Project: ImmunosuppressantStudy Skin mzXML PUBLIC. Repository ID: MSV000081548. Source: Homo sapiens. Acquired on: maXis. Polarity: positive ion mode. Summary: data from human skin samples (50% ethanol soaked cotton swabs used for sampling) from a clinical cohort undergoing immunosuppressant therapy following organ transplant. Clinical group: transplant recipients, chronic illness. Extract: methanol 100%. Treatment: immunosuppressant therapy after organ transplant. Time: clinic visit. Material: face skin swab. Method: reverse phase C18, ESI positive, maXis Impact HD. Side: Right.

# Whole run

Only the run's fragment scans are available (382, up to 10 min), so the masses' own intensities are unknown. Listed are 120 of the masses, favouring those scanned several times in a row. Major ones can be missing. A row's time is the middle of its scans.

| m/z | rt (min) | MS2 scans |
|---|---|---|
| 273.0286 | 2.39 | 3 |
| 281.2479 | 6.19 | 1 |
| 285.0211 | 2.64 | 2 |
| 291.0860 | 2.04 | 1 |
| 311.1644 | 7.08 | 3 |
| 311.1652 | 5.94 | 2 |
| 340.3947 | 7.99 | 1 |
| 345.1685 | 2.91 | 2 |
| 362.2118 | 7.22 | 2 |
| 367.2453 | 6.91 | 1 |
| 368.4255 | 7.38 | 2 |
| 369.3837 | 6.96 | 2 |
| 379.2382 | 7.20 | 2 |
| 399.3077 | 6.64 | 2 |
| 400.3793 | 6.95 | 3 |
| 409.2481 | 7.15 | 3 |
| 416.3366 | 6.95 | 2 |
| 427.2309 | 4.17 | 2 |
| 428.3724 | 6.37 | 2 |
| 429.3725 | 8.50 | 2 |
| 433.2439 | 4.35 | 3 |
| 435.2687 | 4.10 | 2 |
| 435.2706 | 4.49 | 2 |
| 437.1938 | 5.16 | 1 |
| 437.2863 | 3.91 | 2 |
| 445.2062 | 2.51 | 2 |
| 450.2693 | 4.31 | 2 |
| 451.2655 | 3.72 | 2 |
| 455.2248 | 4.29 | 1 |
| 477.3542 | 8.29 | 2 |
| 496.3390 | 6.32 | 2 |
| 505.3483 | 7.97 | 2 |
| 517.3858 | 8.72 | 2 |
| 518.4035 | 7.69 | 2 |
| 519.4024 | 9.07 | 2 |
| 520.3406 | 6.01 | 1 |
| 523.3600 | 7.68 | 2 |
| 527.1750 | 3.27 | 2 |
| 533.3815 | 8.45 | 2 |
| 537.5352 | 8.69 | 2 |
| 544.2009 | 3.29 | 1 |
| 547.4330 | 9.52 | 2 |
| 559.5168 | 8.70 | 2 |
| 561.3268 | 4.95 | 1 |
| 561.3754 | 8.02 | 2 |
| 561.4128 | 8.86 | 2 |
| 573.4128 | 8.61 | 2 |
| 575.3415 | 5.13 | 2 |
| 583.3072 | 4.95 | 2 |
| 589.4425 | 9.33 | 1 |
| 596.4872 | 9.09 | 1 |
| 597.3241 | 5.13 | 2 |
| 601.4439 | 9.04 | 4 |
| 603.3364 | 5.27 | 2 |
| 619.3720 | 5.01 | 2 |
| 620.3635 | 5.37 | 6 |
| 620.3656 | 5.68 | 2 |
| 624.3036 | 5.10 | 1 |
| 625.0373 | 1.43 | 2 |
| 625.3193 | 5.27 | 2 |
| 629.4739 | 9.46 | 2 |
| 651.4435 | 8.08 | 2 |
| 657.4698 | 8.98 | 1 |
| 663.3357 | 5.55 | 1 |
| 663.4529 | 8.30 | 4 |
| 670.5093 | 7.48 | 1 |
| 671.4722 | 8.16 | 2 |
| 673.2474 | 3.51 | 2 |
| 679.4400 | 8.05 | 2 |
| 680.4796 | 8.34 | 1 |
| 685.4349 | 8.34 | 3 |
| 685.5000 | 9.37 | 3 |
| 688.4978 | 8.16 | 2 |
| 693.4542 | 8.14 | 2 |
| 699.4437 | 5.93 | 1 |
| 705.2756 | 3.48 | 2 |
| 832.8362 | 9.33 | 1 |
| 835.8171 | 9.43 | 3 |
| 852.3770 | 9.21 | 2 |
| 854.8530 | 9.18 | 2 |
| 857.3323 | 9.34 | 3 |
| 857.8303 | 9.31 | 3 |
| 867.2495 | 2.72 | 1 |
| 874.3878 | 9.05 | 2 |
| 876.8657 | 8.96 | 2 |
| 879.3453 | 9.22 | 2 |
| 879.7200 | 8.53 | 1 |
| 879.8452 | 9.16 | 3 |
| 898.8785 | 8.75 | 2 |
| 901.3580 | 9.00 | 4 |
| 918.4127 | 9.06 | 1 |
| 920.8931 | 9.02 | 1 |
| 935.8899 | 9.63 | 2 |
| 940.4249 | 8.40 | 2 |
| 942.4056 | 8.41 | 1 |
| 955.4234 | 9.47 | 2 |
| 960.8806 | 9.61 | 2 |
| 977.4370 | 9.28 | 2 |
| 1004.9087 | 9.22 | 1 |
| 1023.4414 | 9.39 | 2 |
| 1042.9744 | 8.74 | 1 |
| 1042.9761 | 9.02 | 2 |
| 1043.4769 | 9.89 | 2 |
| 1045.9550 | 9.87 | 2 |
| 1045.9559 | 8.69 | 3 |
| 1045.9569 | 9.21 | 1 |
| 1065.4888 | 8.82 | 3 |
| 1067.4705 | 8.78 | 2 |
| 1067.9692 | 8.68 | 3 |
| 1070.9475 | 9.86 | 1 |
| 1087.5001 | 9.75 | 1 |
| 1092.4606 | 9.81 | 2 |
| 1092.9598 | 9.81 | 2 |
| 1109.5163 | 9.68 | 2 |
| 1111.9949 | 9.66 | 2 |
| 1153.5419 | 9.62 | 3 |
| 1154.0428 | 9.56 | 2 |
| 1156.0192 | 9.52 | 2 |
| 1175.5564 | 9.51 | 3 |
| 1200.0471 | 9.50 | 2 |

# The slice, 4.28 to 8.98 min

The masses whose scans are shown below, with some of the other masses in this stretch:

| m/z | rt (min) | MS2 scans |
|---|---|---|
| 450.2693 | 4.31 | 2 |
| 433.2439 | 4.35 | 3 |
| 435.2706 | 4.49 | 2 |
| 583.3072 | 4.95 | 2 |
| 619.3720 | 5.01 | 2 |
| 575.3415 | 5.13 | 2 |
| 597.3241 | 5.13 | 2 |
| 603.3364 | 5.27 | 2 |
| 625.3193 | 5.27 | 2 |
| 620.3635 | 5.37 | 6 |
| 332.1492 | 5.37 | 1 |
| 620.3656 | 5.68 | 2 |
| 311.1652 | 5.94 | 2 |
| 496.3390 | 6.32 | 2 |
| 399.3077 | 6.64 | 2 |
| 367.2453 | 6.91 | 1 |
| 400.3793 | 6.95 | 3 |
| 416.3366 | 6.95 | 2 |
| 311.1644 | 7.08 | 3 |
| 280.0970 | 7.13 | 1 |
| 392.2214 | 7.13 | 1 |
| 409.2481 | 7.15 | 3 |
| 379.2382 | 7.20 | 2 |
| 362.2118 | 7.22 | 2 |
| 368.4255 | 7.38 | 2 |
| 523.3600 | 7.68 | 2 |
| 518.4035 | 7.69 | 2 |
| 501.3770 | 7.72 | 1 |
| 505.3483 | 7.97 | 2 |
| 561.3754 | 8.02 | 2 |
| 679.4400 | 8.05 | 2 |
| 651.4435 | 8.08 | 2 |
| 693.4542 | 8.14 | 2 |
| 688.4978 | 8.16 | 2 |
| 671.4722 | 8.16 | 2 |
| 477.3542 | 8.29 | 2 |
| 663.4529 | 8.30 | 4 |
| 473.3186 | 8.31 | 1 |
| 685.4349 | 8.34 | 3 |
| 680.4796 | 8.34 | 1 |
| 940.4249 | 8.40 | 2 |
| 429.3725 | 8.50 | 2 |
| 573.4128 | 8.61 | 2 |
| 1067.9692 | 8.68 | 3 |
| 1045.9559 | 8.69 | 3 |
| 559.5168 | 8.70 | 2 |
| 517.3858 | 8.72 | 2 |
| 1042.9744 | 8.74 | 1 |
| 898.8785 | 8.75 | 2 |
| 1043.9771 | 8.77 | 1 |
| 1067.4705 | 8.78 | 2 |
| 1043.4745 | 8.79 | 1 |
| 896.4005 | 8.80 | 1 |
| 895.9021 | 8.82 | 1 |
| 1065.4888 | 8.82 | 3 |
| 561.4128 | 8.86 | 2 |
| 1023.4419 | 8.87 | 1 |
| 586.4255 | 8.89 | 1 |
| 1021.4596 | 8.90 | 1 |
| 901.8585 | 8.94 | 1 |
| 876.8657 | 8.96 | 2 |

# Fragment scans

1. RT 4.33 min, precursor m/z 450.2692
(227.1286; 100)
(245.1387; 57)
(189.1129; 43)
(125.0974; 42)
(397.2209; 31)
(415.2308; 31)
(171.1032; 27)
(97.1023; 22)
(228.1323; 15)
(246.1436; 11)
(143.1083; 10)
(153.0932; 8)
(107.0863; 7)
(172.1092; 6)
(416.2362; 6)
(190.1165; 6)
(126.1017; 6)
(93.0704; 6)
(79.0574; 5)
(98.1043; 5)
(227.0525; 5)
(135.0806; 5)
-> Composition C21H40NO9+; not identified further. Confidence 1.00. Likely class: Glycerolipids.
Peak assignments: 93.0704 C7H9+; 107.0863 C8H11+; 135.0806 C9H11O+; 171.1032 C12H13N+•; 189.1129 C9H17O4+; 227.1286 C12H19O4+; 245.1387 C12H21O5+; 397.2209 C21H33O7+ (2 H2O + NH3 lost); 415.2308 C21H35O8+ (H2O + NH3 lost)

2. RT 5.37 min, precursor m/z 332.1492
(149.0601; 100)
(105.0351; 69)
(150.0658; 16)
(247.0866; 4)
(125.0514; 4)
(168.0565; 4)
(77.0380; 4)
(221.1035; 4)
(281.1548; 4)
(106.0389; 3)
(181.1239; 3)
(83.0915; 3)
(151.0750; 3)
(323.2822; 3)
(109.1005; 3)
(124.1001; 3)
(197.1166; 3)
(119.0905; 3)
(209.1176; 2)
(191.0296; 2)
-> Tentative composition C18H22NO5+. This ion alone may not settle the call. Confidence 0.83.
Peak assignments: 149.0601 C9H9O2+

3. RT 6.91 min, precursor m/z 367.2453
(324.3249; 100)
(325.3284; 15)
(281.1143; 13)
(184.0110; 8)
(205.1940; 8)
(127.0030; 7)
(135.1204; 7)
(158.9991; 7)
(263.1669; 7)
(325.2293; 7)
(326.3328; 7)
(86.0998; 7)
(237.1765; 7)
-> Composition C19H36NaO5+; not identified further. This ion alone may not settle the call. Some main peaks are unassigned, so the spectrum may be mixed.

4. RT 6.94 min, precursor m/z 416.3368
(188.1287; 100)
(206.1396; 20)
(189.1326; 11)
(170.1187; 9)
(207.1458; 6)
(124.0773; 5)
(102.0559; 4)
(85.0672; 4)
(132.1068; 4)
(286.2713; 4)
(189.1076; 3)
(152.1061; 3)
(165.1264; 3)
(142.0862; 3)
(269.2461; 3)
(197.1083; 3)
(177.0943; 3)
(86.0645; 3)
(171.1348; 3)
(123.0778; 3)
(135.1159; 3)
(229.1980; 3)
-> Ion C23H46NO5+, likely [M+H]+ of C23H45NO5; structure open. Confidence 0.92. Likely class: Fatty Acyls.
Possible structures for C23H45NO5 [M+H]+ (probability): CCCCCCCCCCCCCC(=O)OCCCNC(=O)C(O)C(C)(C)CO (in silico): 0.14; not listed: 0.86
Peak assignments: 102.0559 C4H8NO2+; 170.1187 C9H16NO2+; 188.1287 C9H18NO3+; 206.1396 C9H20NO4+

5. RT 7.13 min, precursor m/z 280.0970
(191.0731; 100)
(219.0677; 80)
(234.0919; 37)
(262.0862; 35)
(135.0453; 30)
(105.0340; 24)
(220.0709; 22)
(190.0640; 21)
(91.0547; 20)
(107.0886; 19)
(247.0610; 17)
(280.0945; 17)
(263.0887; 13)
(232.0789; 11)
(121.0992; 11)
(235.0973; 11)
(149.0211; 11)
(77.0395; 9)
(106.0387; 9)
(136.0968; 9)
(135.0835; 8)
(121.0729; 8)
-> Ion C17H14NO3+, likely [M+H]+ of C17H13NO3; structure open. Confidence 0.77.
Peak assignments: 77.0395 C6H5+; 91.0547 C7H7+; 105.0340 C7H5O+; 190.0640 C14H8N+ (C3H6O3 lost); 191.0731 C14H9N+•; 219.0677 C15H9NO+•; 234.0919 C16H12NO+ (CH2O2 lost); 262.0862 C17H12NO2+ (H2O lost); 280.0945 C17H14NO3+ (precursor)

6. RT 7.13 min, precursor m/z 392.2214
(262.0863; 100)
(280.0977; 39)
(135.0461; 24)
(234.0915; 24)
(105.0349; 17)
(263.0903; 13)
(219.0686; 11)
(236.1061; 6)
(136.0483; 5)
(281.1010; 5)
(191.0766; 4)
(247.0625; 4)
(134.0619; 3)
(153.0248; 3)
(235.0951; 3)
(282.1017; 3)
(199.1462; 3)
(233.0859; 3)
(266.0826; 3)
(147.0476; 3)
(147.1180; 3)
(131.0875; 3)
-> Composition C25H30NO3+; not identified further. This ion alone may not settle the call. Confidence 0.96.
Peak assignments: 219.0686 C15H9NO+•; 234.0915 C16H12NO+; 236.1061 C16H14NO+; 262.0863 C17H12NO2+; 280.0977 C17H14NO3+

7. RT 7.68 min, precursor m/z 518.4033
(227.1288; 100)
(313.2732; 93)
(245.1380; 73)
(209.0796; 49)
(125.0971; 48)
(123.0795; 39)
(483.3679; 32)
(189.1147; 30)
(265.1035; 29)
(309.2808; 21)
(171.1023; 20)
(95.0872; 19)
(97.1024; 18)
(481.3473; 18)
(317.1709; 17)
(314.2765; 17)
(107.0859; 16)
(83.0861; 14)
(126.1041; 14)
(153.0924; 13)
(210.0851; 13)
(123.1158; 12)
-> Composition C28H56NO7+; not identified further. Confidence 0.99. Likely class: Glycerolipids.
Peak assignments: 83.0861 C6H11+; 107.0859 C8H11+; 123.0795 C8H11O+; 125.0971 C8H13O+; 171.1023 C9H15O3+; 189.1147 C12H15NO+•; 209.0796 C11H13O4+; 227.1288 C12H19O4+; 245.1380 C12H21O5+; 309.2808 C20H37O2+; 313.2732 C19H37O3+; 483.3679 C28H51O6+ (H2O + NH3 lost)

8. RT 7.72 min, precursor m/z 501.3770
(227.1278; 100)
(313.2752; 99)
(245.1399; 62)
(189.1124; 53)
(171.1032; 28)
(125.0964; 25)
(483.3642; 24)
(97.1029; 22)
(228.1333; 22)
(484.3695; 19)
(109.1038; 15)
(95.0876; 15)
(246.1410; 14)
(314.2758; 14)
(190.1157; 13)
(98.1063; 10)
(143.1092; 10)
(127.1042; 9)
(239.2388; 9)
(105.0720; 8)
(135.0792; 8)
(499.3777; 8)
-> Composition C28H53O7+; not identified further. This ion alone may not settle the call. Confidence 0.93.
Peak assignments: 125.0964 C8H13O+; 189.1124 C9H17O4+; 227.1278 C12H19O4+; 245.1399 C12H21O5+; 313.2752 C19H37O3+

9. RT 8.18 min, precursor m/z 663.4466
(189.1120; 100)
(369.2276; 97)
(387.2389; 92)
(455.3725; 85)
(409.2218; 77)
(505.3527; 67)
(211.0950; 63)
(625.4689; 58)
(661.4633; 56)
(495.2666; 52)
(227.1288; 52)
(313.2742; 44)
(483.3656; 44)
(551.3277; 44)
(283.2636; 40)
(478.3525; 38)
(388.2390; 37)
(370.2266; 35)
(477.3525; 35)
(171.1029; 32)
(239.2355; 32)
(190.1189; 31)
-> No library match. No formula scored well.

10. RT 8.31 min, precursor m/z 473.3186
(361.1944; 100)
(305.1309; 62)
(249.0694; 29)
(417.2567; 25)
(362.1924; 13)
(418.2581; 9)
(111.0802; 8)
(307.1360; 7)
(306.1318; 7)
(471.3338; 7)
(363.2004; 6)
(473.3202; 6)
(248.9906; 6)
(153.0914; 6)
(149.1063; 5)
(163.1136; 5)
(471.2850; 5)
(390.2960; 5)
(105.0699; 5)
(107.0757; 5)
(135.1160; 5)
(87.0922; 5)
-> Ion C29H46O3P+, likely [M+H]+ of C29H45O3P; structure open. Confidence 0.91. Likely class: Benzene and substituted derivatives.
Possible structures for C29H45O3P [M+H]+ (probability): CC(C)(C)c1ccc(OP(C)(=O)Oc2ccc(C(C)(C)C)cc2C(C)(C)C)c(C(C)(C)C)c1: 0.25; bis(2,4-ditert-butylphenyl) methyl phosphite, COP(Oc1ccc(C(C)(C)C)cc1C(C)(C)C)Oc1ccc(C(C)(C)C)cc1C(C)(C)C: 0.14; Cc1cc(C(C)(C)C)c(OP(O)Oc2ccc(C(C)(C)C)cc2C(C)(C)C)c(C(C)(C)C)c1: 0.11; not listed: 0.50
Peak assignments: 105.0699 C8H9+; 135.1160 C10H15+; 305.1309 C17H22O3P+; 361.1944 C21H30O3P+; 417.2567 C25H38O3P+ (C4H8 lost); 473.3202 C29H46O3P+ (precursor)

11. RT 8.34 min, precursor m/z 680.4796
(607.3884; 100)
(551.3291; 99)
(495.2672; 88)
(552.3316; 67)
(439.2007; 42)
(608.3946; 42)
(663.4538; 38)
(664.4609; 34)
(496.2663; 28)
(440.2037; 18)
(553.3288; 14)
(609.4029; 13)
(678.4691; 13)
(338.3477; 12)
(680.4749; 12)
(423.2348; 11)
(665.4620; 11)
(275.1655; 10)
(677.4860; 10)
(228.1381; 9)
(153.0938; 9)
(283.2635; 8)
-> Likely Tris(2,4-di-tert-butylphenyl)phosphate, CC(C)(C)c1ccc(OP(=O)(Oc2ccc(C(C)(C)C)cc2C(C)(C)C)Oc2ccc(C(C)(C)C)cc2C(C)(C)C)c(C(C)(C)C)c1 (C42H63O4P, [M+NH4]+). Confidence 0.77. Likely class: Organic phosphoric acids and derivatives.
Possible structures for C42H63O4P [M+NH4]+ (probability): Tris(2,4-di-tert-butylphenyl)phosphate, CC(C)(C)c1ccc(OP(=O)(Oc2ccc(C(C)(C)C)cc2C(C)(C)C)Oc2ccc(C(C)(C)C)cc2C(C)(C)C)c(C(C)(C)C)c1: 0.77; not listed: 0.23
Peak assignments: 228.1381 C15H18NO+; 439.2007 C26H32O4P+; 495.2672 C30H40O4P+; 551.3291 C34H48O4P+; 553.3288 C33H48NO4P+•; 607.3884 C38H56O4P+ (C4H11N lost); 663.4538 C42H64O4P+ (NH3 lost); 664.4609 C42H65O4P+•

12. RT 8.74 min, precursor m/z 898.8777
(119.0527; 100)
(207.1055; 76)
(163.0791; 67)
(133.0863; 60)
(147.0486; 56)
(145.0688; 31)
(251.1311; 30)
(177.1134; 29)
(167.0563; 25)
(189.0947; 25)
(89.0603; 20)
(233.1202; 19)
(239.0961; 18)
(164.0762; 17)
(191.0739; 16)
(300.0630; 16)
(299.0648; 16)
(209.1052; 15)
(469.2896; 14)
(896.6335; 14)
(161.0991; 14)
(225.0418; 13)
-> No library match. No formula scored well. Low-mass fragments fit 133.0863 C6H13O3+, 89.0603 C4H9O2+.

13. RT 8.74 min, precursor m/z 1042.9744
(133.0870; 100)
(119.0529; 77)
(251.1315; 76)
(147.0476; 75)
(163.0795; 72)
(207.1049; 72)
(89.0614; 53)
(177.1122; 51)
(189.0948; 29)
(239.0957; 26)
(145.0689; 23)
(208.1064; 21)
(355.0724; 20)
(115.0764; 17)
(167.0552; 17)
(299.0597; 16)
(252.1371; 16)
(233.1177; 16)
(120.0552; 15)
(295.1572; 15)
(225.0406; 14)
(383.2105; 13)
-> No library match. No formula scored well. Low-mass fragments fit 133.0870 C6H13O3+, 115.0764 C6H11O2+.

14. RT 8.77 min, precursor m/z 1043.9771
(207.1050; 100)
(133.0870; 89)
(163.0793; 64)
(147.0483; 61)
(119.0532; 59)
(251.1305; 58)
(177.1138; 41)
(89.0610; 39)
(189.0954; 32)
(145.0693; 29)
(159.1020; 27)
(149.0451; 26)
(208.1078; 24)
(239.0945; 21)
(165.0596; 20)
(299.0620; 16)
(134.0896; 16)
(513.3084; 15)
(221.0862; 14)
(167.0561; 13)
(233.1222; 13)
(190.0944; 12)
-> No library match. No formula scored well. Low-mass fragments fit 159.1020 C8H15O3+, 133.0870 C6H13O3+.

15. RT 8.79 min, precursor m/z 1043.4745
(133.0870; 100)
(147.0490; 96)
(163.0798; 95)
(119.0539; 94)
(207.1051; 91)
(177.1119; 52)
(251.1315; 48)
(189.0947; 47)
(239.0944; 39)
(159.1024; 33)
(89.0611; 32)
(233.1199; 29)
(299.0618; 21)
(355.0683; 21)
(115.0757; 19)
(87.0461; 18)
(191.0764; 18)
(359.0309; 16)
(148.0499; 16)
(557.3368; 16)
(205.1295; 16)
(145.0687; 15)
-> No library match. No formula scored well. Low-mass fragments fit 159.1024 C8H15O3+, 133.0870 C6H13O3+, 115.0757 C6H11O2+.

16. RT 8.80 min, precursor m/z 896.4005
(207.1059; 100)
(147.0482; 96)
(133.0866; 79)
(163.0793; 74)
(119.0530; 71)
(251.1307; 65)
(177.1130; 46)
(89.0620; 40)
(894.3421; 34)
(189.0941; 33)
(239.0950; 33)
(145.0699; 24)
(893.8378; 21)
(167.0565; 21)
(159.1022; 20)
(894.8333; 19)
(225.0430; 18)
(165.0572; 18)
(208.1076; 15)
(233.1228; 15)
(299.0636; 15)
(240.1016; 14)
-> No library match. No formula scored well. Low-mass fragments fit 159.1022 C8H15O3+, 133.0866 C6H13O3+.

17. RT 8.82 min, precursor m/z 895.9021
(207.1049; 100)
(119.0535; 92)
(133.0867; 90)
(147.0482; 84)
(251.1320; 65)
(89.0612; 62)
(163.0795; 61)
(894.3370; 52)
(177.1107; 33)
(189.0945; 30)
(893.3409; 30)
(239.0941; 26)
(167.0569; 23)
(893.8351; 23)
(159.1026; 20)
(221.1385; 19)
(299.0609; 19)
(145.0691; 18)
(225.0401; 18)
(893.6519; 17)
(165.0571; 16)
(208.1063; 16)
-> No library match. No formula scored well. Low-mass fragments fit 159.1026 C8H15O3+, 133.0867 C6H13O3+.

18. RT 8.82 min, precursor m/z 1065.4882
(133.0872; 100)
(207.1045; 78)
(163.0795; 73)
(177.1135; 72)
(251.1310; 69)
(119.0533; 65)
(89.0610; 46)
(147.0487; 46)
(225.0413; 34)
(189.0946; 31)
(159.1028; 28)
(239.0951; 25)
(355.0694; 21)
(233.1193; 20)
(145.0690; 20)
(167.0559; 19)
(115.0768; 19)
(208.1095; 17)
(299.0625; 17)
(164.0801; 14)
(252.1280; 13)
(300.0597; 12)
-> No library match. No formula scored well.

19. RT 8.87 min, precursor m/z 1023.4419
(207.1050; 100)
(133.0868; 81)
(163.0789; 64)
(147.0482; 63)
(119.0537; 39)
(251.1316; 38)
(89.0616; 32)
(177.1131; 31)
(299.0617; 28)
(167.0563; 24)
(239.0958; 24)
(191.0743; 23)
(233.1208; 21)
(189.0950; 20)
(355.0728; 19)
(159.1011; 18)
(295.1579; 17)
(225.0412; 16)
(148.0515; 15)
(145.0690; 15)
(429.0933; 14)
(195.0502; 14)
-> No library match. No formula scored well. Low-mass fragments fit 133.0868 C6H13O3+.

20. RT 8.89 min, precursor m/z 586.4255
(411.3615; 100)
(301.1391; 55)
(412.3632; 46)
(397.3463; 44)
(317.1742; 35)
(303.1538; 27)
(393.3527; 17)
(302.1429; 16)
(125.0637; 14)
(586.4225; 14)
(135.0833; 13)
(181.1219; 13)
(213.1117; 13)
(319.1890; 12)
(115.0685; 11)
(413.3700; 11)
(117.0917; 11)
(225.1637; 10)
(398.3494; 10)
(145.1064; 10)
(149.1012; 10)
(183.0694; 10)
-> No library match. No formula scored well. Low-mass fragments fit 117.0917 C6H13O2+.

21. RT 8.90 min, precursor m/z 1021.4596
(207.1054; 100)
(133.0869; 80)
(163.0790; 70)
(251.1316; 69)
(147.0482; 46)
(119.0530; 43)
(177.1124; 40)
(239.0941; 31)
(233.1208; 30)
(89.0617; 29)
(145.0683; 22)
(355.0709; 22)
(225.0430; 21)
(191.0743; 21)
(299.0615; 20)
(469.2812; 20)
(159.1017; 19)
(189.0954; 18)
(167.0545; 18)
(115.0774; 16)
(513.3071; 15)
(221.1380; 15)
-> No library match. No formula scored well. Low-mass fragments fit 133.0869 C6H13O3+.

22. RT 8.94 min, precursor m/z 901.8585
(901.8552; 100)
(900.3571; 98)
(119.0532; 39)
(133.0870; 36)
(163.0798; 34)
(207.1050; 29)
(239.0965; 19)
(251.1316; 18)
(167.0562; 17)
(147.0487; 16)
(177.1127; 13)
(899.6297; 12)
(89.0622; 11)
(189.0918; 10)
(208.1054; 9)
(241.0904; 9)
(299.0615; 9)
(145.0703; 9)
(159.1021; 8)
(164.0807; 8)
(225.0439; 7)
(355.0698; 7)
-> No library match. No formula scored well. Low-mass fragments fit 159.1021 C8H15O3+, 133.0870 C6H13O3+.

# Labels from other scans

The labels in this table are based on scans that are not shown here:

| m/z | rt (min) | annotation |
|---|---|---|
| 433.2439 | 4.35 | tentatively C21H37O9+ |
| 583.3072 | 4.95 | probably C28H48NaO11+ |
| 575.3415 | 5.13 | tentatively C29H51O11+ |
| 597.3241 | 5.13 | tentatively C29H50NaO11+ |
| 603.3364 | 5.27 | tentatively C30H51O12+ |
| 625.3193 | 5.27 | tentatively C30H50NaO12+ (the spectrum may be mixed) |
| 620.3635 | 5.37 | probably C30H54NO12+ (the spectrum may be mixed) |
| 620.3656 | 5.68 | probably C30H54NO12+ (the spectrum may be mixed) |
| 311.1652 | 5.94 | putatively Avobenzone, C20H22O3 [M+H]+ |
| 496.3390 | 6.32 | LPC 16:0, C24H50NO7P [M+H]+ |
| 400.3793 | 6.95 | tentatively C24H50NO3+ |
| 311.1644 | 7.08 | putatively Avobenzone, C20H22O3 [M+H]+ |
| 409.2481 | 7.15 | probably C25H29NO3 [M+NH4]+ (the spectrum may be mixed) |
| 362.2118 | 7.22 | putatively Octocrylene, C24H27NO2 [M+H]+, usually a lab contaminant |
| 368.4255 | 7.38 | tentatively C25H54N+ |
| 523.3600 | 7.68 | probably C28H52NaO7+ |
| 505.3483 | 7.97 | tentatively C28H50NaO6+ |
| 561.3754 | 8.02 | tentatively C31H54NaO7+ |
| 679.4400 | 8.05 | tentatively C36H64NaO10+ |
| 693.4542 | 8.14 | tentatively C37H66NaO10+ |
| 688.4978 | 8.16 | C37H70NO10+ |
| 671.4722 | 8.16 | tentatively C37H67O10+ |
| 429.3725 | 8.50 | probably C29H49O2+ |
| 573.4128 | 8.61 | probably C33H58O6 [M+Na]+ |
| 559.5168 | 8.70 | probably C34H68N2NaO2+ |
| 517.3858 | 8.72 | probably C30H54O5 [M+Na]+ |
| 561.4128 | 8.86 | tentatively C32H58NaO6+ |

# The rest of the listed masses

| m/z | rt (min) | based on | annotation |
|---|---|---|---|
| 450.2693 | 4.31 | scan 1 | C21H40NO9+ |
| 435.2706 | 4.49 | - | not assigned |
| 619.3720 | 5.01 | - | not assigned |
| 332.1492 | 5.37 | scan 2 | tentatively C18H22NO5+ |
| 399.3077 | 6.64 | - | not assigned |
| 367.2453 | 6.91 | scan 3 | probably C19H36NaO5+ (the spectrum may be mixed) |
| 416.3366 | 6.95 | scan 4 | probably C23H45NO5 [M+H]+ |
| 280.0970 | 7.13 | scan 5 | probably C17H13NO3 [M+H]+ |
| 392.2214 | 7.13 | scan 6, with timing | probably [M+H]+ of the molecule that gives 409.2481 (C25H29NO3) |
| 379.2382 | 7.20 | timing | probably [M+NH4]+ of the molecule that gives 362.2118 (putatively Octocrylene), usually a lab contaminant |
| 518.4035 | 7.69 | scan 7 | C28H56NO7+ |
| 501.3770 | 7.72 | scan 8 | probably C28H53O7+ |
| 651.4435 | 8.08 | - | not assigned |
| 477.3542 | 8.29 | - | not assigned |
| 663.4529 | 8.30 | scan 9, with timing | probably [M+H]+ of the molecule that gives 680.4796 (likely Tris(2,4-di-tert-butylphenyl)phosphate), usually a lab contaminant |
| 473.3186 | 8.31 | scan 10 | probably C29H45O3P [M+H]+ |
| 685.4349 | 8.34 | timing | probably [M+Na]+ of the molecule that gives 680.4796 (likely Tris(2,4-di-tert-butylphenyl)phosphate), usually a lab contaminant |
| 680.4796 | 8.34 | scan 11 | likely Tris(2,4-di-tert-butylphenyl)phosphate, C42H63O4P [M+NH4]+, usually a lab contaminant |
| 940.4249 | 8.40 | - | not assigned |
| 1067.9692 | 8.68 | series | likely a PEG-type polymer or detergent, in a series 44.026 Da apart in neutral mass |
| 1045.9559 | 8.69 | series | likely a PEG-type polymer or detergent, in a series 44.026 Da apart in neutral mass |
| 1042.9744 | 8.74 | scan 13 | not assigned |
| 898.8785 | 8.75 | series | likely a PEG-type polymer or detergent, in a series 44.026 Da apart in neutral mass |
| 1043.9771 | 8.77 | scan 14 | not assigned |
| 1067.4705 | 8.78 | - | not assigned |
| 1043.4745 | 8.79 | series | likely a PEG-type polymer or detergent, in a series 44.026 Da apart in neutral mass |
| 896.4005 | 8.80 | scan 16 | not assigned |
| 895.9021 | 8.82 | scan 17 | not assigned |
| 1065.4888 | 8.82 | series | likely a PEG-type polymer or detergent, in a series 44.026 Da apart in neutral mass |
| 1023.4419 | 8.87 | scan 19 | not assigned |
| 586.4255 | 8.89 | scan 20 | not assigned |
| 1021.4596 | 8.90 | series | likely a PEG-type polymer or detergent, in a series 44.026 Da apart in neutral mass |
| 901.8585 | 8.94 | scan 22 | not assigned |
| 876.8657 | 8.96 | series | likely a PEG-type polymer or detergent, in a series 44.026 Da apart in neutral mass |

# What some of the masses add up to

- At 7.15 min, 2 masses probably come from one molecule, C25H29NO3: 409.2481 [M+NH4]+ and 392.2214 [M+H]+.
- At 7.22 min, 2 masses probably come from one molecule, putatively Octocrylene (C24H27NO2), usually a lab contaminant: 362.2118 [M+H]+ and 379.2382 [M+NH4]+.
- At 8.34 min, 3 masses probably come from one molecule, likely Tris(2,4-di-tert-butylphenyl)phosphate (C42H63O4P), usually a lab contaminant: 680.4796 [M+NH4]+, 663.4529 [M+H]+ and 685.4349 [M+Na]+.